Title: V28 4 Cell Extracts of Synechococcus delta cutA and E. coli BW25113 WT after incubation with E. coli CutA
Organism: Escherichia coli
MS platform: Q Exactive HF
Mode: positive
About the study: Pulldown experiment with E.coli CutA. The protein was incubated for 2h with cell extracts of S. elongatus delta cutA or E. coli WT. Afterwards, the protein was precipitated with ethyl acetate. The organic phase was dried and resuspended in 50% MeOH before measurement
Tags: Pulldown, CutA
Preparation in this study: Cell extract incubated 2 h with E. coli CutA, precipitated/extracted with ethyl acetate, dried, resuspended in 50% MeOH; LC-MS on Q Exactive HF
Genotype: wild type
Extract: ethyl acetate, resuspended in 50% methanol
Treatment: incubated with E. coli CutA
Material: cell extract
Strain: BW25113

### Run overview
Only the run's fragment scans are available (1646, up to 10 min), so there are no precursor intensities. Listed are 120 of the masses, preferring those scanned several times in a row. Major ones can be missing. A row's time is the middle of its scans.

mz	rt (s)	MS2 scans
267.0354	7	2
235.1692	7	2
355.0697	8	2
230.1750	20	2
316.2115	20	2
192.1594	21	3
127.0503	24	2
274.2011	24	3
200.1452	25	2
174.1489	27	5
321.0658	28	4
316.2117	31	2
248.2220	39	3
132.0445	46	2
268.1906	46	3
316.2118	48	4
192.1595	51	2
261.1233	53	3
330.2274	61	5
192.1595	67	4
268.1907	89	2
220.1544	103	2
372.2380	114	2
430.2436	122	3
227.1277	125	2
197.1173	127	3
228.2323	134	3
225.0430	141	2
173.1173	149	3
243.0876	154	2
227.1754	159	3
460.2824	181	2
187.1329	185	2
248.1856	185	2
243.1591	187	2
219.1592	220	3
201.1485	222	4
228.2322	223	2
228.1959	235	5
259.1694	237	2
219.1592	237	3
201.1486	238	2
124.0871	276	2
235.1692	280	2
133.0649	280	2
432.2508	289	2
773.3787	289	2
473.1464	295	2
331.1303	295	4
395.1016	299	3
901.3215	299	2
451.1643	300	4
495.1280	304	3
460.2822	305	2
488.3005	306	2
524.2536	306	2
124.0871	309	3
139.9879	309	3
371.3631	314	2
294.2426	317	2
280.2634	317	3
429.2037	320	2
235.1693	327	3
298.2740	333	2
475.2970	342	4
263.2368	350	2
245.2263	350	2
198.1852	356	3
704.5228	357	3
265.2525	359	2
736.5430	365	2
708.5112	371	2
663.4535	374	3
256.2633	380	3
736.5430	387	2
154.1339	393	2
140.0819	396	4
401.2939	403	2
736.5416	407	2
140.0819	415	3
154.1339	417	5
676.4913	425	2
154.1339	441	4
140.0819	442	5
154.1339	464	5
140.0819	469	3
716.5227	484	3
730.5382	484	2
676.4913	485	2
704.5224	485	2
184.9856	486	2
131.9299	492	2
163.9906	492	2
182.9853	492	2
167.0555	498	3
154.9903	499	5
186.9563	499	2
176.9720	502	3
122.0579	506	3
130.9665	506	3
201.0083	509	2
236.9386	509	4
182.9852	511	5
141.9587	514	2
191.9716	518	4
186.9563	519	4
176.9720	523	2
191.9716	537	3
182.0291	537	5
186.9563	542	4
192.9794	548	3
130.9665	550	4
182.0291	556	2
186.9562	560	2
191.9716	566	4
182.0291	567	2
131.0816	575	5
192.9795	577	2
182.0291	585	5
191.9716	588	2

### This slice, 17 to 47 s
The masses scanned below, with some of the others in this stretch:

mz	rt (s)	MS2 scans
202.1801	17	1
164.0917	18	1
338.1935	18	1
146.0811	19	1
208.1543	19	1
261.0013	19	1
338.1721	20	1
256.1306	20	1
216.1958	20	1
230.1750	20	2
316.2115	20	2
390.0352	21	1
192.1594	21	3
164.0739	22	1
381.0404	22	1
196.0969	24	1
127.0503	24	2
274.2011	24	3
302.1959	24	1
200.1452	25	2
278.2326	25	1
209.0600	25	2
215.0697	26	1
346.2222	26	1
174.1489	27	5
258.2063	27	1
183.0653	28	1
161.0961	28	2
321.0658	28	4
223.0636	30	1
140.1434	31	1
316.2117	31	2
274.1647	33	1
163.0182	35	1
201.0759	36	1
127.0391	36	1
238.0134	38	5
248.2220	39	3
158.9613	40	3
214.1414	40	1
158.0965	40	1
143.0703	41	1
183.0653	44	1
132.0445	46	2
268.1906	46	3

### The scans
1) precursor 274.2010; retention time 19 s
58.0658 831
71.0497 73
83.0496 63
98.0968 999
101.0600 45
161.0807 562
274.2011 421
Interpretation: Best ion formula, uncertain: C14H28NO4+. (p = 0.73).
Annotated peaks:
- 58.0658 C3H8N+
- 71.0497 C4H7O+
- 83.0496 C5H7O+ (C9H21NO3 lost)
- 98.0968 C6H12N+ (C8H16O4 lost)
- 101.0600 C5H9O2+ (C9H19NO2 lost)
- 161.0807 C7H13O4+ (C7H15N lost)
- 274.2011 precursor

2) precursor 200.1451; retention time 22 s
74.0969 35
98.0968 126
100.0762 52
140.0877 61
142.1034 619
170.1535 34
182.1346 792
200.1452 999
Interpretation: Putatively Triisopropanolamine borate (C9H18BNO3, [M+H]+): CC1CN2CC(C)OB(O1)OC(C)C2

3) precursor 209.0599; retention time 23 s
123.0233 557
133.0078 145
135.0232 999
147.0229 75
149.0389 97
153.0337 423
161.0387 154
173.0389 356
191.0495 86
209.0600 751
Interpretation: Level 4: C14H9O2+.

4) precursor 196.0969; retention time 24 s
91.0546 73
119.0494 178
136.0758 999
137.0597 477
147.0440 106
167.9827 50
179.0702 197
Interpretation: Level 2: Tyrosine methyl ester | C10H13NO3 | [M+H]+ | COC(=O)C(N)Cc1ccc(O)cc1. Class: Organic acids and derivatives / Carboxylic acids and derivatives.
Annotated peaks:
- 91.0546 C7H7+ benzyl/tropylium
- 119.0494 C8H7O+ (C2H7NO2 lost)
- 136.0758 C8H10NO+ tyrosine immonium
- 137.0597 C8H9O2+ (C2H5NO lost)
- 147.0440 C9H7O2+
- 179.0702 C10H11O3+ (NH3 lost)

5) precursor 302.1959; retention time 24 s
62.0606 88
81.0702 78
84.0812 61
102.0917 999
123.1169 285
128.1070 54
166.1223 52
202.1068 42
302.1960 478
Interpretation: Tentatively CC1(C)CC(OC(=O)CCC(=O)O)CC(C)(C)N1CCO (C15H27NO5, [M+H]+). (p = 0.64).
Possible structures for C15H27NO5 [M+H]+ (probability):
- CC1(C)CC(OC(=O)CCC(=O)O)CC(C)(C)N1CCO, p=64%
- CC1(C)CC(O)CC(C)(C)N1CCOC(=O)CCC(=O)O, p=5%
- CCON1C(C)(C)CC(OC(=O)CCC(=O)O)CC1(C)C, p=4%
- CC(O)N1C(C)(C)CC(OC(=O)CCC(=O)O)CC1(C)C, p=3%
- something else, p=24%
Annotated peaks:
- 62.0606 C2H8NO+
- 81.0702 C6H9+
- 84.0812 C5H10N+
- 102.0917 C5H12NO+
- 123.1169 C9H15+ (C6H13NO5 lost)
- 128.1070 C7H14NO+ (C8H14O4 lost)
- 166.1223 C10H16NO+ (C5H12O4 lost)
- 302.1960 precursor

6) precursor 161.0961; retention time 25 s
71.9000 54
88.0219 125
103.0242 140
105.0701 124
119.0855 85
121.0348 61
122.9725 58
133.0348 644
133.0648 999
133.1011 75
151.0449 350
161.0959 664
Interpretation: The ion is C11H13O+.

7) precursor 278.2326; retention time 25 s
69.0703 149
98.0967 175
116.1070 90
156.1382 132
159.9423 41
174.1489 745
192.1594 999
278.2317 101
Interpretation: The ion is C14H32NO4+. (p = 0.96).
Annotated peaks:
- 69.0703 C5H9+
- 98.0967 C6H12N+
- 116.1070 C6H14NO+ (C8H18O3 lost)
- 174.1489 C9H20NO2+ (C5H12O2 lost)
- 192.1594 C9H22NO3+ (C5H10O lost)
- 278.2317 precursor

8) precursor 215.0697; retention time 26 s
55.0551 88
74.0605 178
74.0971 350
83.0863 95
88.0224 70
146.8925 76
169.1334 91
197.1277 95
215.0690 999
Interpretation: Small ions: 74.0971 C4H12N+, 74.0605 C3H8NO+. Tentative formulas, best first: C5H15N2O5S+, score 0.14. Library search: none.

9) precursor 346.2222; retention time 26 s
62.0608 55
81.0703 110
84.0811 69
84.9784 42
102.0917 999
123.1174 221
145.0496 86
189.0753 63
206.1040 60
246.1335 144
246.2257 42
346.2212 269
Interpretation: Ion C17H32NO6+, likely [M+H]+ of C17H31NO6; structure open. (p = 0.97).
Possible structures for C17H31NO6 [M+H]+ (probability):
- CC1(C)CC(OC(=O)CCC(=O)OCCO)CC(C)(C)N1CCO (in silico), p=16%
- CC1(C)CC(OCCOC(=O)CCC(=O)O)CC(C)(C)N1CCO (in silico), p=5%
- something else, p=79%
Annotated peaks:
- 62.0608 C2H8NO+
- 81.0703 C6H9+
- 84.0811 C5H10N+
- 102.0917 C5H12NO+
- 123.1174 C9H15+
- 145.0496 C6H9O4+
- 189.0753 C8H13O5+ (C9H19NO lost)
- 246.1335 C11H20NO5+ (C6H12O lost)
- 346.2212 precursor

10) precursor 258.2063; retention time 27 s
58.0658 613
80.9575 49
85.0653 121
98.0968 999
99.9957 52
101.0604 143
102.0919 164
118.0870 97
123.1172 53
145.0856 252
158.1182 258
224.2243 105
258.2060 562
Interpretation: Best ion formula, uncertain: C14H28NO3+. (p = 0.80).
Annotated peaks:
- 58.0658 C3H8N+
- 85.0653 C5H9O+ (C9H19NO2 lost)
- 98.0968 C6H12N+ (C8H16O3 lost)
- 101.0604 C5H9O2+ (C9H19NO lost)
- 102.0919 C5H12NO+ (C9H16O2 lost)
- 118.0870 C5H12NO2+ (C9H16O lost)
- 123.1172 C9H15+ (C5H13NO3 lost)
- 145.0856 C7H13O3+ (C7H15N lost)
- 158.1182 C8H16NO2+ (C6H12O lost)
- 258.2060 precursor

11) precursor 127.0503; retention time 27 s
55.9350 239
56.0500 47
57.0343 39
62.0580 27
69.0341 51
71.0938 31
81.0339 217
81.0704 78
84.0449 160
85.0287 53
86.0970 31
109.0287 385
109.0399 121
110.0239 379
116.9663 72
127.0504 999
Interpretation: Likely Thymine, Cc1cnc(O)nc1O (C5H6N2O2, [M+H]+).

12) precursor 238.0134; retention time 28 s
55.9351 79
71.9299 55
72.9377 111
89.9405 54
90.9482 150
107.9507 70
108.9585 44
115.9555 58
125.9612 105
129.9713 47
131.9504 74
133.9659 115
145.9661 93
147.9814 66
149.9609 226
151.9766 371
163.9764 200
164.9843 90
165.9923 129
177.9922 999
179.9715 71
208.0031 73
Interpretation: Reads as inorganic or metal-containing ion. (p = 0.80)

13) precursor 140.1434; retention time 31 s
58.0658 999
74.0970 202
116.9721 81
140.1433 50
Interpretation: Best ion formula, uncertain: C9H18N+. (p = 0.73).
Annotated peaks:
- 58.0658 C3H8N+ (C6H10 lost)
- 74.0970 C4H12N+ (C5H6 lost)
- 140.1433 precursor

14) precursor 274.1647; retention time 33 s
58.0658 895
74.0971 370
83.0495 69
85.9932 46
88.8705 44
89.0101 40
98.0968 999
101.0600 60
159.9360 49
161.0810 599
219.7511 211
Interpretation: Best ion formula, uncertain: C13H24NO5+. (p = 0.84).
Annotated peaks:
- 58.0658 C3H8N+
- 74.0971 C4H12N+
- 83.0495 C5H7O+ (C8H17NO4 lost)
- 98.0968 C6H12N+ (C7H12O5 lost)
- 101.0600 C5H9O2+ (C8H15NO3 lost)
- 161.0810 C7H13O4+ (C6H11NO lost)

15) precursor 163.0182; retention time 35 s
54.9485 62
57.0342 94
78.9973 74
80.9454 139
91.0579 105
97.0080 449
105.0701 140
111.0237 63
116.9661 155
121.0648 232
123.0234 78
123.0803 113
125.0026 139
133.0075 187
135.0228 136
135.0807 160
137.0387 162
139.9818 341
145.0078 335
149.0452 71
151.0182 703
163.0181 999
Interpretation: Neutral losses: H2O to 145.0078, CO to 135.0228, CH2O to 133.0075. No confident formula. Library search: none.

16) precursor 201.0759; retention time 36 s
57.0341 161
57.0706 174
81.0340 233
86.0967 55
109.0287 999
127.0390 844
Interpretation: The ion is C9H13O5+. (p = 0.94).
Annotated peaks:
- 57.0341 C3H5O+ (C6H8O4 lost)
- 57.0706 C4H9+ (C5H4O5 lost)
- 81.0340 C5H5O+ (C4H8O4 lost)
- 109.0287 C6H5O2+ (C3H8O3 lost)
- 127.0390 C6H7O3+ (C3H6O2 lost)

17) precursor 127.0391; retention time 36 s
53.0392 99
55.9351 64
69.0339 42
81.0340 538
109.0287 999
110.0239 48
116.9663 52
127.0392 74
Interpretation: The ion is C6H7O3+. (p = 1.00). Likely class: Phenols.
Annotated peaks:
- 53.0392 C4H5+ (C2H2O3 lost)
- 69.0339 C4H5O+ (C2H2O2 lost)
- 81.0340 C5H5O+ (CH2O2 lost)
- 109.0287 C6H5O2+ (H2O lost)
- 127.0392 precursor

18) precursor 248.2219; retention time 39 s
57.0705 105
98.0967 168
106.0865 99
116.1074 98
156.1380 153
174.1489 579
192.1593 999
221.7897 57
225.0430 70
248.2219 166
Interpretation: Ion C13H30NO3+, likely [M+H]+ of C13H29NO3; structure open. (p = 0.91).
Annotated peaks:
- 57.0705 C4H9+ (C9H21NO3 lost)
- 98.0967 C6H12N+
- 106.0865 C4H12NO2+ (C9H18O lost)
- 116.1074 C6H14NO+ (C7H16O2 lost)
- 174.1489 C9H20NO2+ (C4H10O lost)
- 192.1593 C9H22NO3+ (C4H8 lost)
- 248.2219 precursor

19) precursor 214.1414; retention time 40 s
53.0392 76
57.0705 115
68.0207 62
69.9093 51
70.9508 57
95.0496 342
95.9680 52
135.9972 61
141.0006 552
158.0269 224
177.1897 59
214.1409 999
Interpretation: The ion is C9H21NNaO3+. This ion alone may not settle the call.

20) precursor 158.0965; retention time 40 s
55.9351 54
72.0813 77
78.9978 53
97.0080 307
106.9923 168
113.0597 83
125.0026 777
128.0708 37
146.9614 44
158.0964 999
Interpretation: No confident formula. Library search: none.

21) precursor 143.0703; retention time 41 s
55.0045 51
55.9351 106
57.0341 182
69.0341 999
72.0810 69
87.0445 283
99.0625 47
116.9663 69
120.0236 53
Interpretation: The ion is C7H11O3+. (p = 1.00).
Possible structures (probability):
- Glycidyl methacrylate, C=C(C)C(=O)OCC1CO1 as [M+H]+, p=28%
- 3,3-dihydroxypropyl (E)-but-2-enoate, CC=CC(=O)OCCC(O)O as [M+H-H2O]+, p=6%
- 1,3-dihydroxypropan-2-yl (Z)-but-2-enoate, CC=CC(=O)OC(CO)CO as [M+H-H2O]+, p=5%
- 2,3-dihydroxypropyl 2-methylprop-2-enoate, C=C(C)C(=O)OCC(O)CO as [M+H-H2O]+, p=5%
- 3,3-dihydroxypropyl 2-methylprop-2-enoate, C=C(C)C(=O)OCCC(O)O as [M+H-H2O]+, p=5%
- something else, p=51%
Annotated peaks:
- 57.0341 C3H5O+ (C4H6O2 lost)
- 69.0341 C4H5O+ (C3H6O2 lost)
- 87.0445 C4H7O2+ (C3H4O lost)

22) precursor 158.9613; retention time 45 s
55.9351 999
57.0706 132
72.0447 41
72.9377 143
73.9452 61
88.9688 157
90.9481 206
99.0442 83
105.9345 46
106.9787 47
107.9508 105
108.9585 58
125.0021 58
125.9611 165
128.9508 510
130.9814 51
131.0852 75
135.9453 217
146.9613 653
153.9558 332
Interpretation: Reads as salt cluster ion. (p = 0.80)

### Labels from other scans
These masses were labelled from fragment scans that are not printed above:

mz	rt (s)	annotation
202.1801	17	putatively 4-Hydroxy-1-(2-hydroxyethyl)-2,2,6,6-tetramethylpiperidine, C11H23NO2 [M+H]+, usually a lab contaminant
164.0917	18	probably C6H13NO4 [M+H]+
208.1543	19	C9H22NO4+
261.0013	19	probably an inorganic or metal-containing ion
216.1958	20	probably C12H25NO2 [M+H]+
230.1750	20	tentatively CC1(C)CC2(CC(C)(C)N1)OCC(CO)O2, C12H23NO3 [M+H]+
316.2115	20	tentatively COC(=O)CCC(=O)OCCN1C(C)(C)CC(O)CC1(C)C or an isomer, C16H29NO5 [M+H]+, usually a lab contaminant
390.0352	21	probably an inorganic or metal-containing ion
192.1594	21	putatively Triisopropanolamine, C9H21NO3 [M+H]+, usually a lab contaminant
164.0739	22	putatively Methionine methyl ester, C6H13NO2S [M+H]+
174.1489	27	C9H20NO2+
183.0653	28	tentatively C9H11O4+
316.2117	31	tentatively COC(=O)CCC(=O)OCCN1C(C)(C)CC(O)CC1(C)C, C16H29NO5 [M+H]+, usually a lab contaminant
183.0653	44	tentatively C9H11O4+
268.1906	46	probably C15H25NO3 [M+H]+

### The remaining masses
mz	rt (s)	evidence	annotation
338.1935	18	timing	probably [M+Na]+ of the molecule that gives 316.2115 (tentatively COC(=O)CCC(=O)OCCN1C(C)(C)CC(O)CC1(C)C or an isomer), usually a lab contaminant
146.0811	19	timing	probably [M+H-H2O]+ of the molecule that gives 164.0917 (C6H13NO4)
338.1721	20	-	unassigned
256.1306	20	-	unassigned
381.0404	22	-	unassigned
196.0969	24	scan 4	putatively Tyrosine methyl ester, C10H13NO3 [M+H]+
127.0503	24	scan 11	likely Thymine, C5H6N2O2 [M+H]+
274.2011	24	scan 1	tentatively C14H28NO4+
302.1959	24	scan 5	tentatively CC1(C)CC(OC(=O)CCC(=O)O)CC(C)(C)N1CCO, C15H27NO5 [M+H]+, usually a lab contaminant
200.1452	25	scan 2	putatively Triisopropanolamine borate, C9H18BNO3 [M+H]+, usually a lab contaminant
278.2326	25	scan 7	C14H32NO4+
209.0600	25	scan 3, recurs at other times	C14H9O2+ (perhaps background, or a peak's tail)
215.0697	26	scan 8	unassigned
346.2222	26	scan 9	probably C17H31NO6 [M+H]+
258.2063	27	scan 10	tentatively C14H28NO3+
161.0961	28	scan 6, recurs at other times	probably C11H13O+ (perhaps background, or a peak's tail)
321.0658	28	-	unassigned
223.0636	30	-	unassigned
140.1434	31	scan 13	tentatively C9H18N+
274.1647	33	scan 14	tentatively C13H24NO5+
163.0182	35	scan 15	unassigned
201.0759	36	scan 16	C9H13O5+
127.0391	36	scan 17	C6H7O3+
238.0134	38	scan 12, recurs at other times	probably an inorganic or metal-containing ion (perhaps background, or a peak's tail)
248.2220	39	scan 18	probably C13H29NO3 [M+H]+
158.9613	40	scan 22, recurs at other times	probably a salt cluster ion (perhaps background, or a peak's tail)
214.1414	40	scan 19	probably C9H21NNaO3+
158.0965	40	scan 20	unassigned
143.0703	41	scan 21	C7H11O3+
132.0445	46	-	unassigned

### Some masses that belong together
- At 18 s, 2 masses probably come from one molecule, C6H13NO4: 164.0917 [M+H]+ and 146.0811 [M+H-H2O]+.
- At 20 s, 2 masses probably come from one molecule, tentatively COC(=O)CCC(=O)OCCN1C(C)(C)CC(O)CC1(C)C or an isomer (C16H29NO5), usually a lab contaminant: 316.2115 [M+H]+ and 338.1935 [M+Na]+.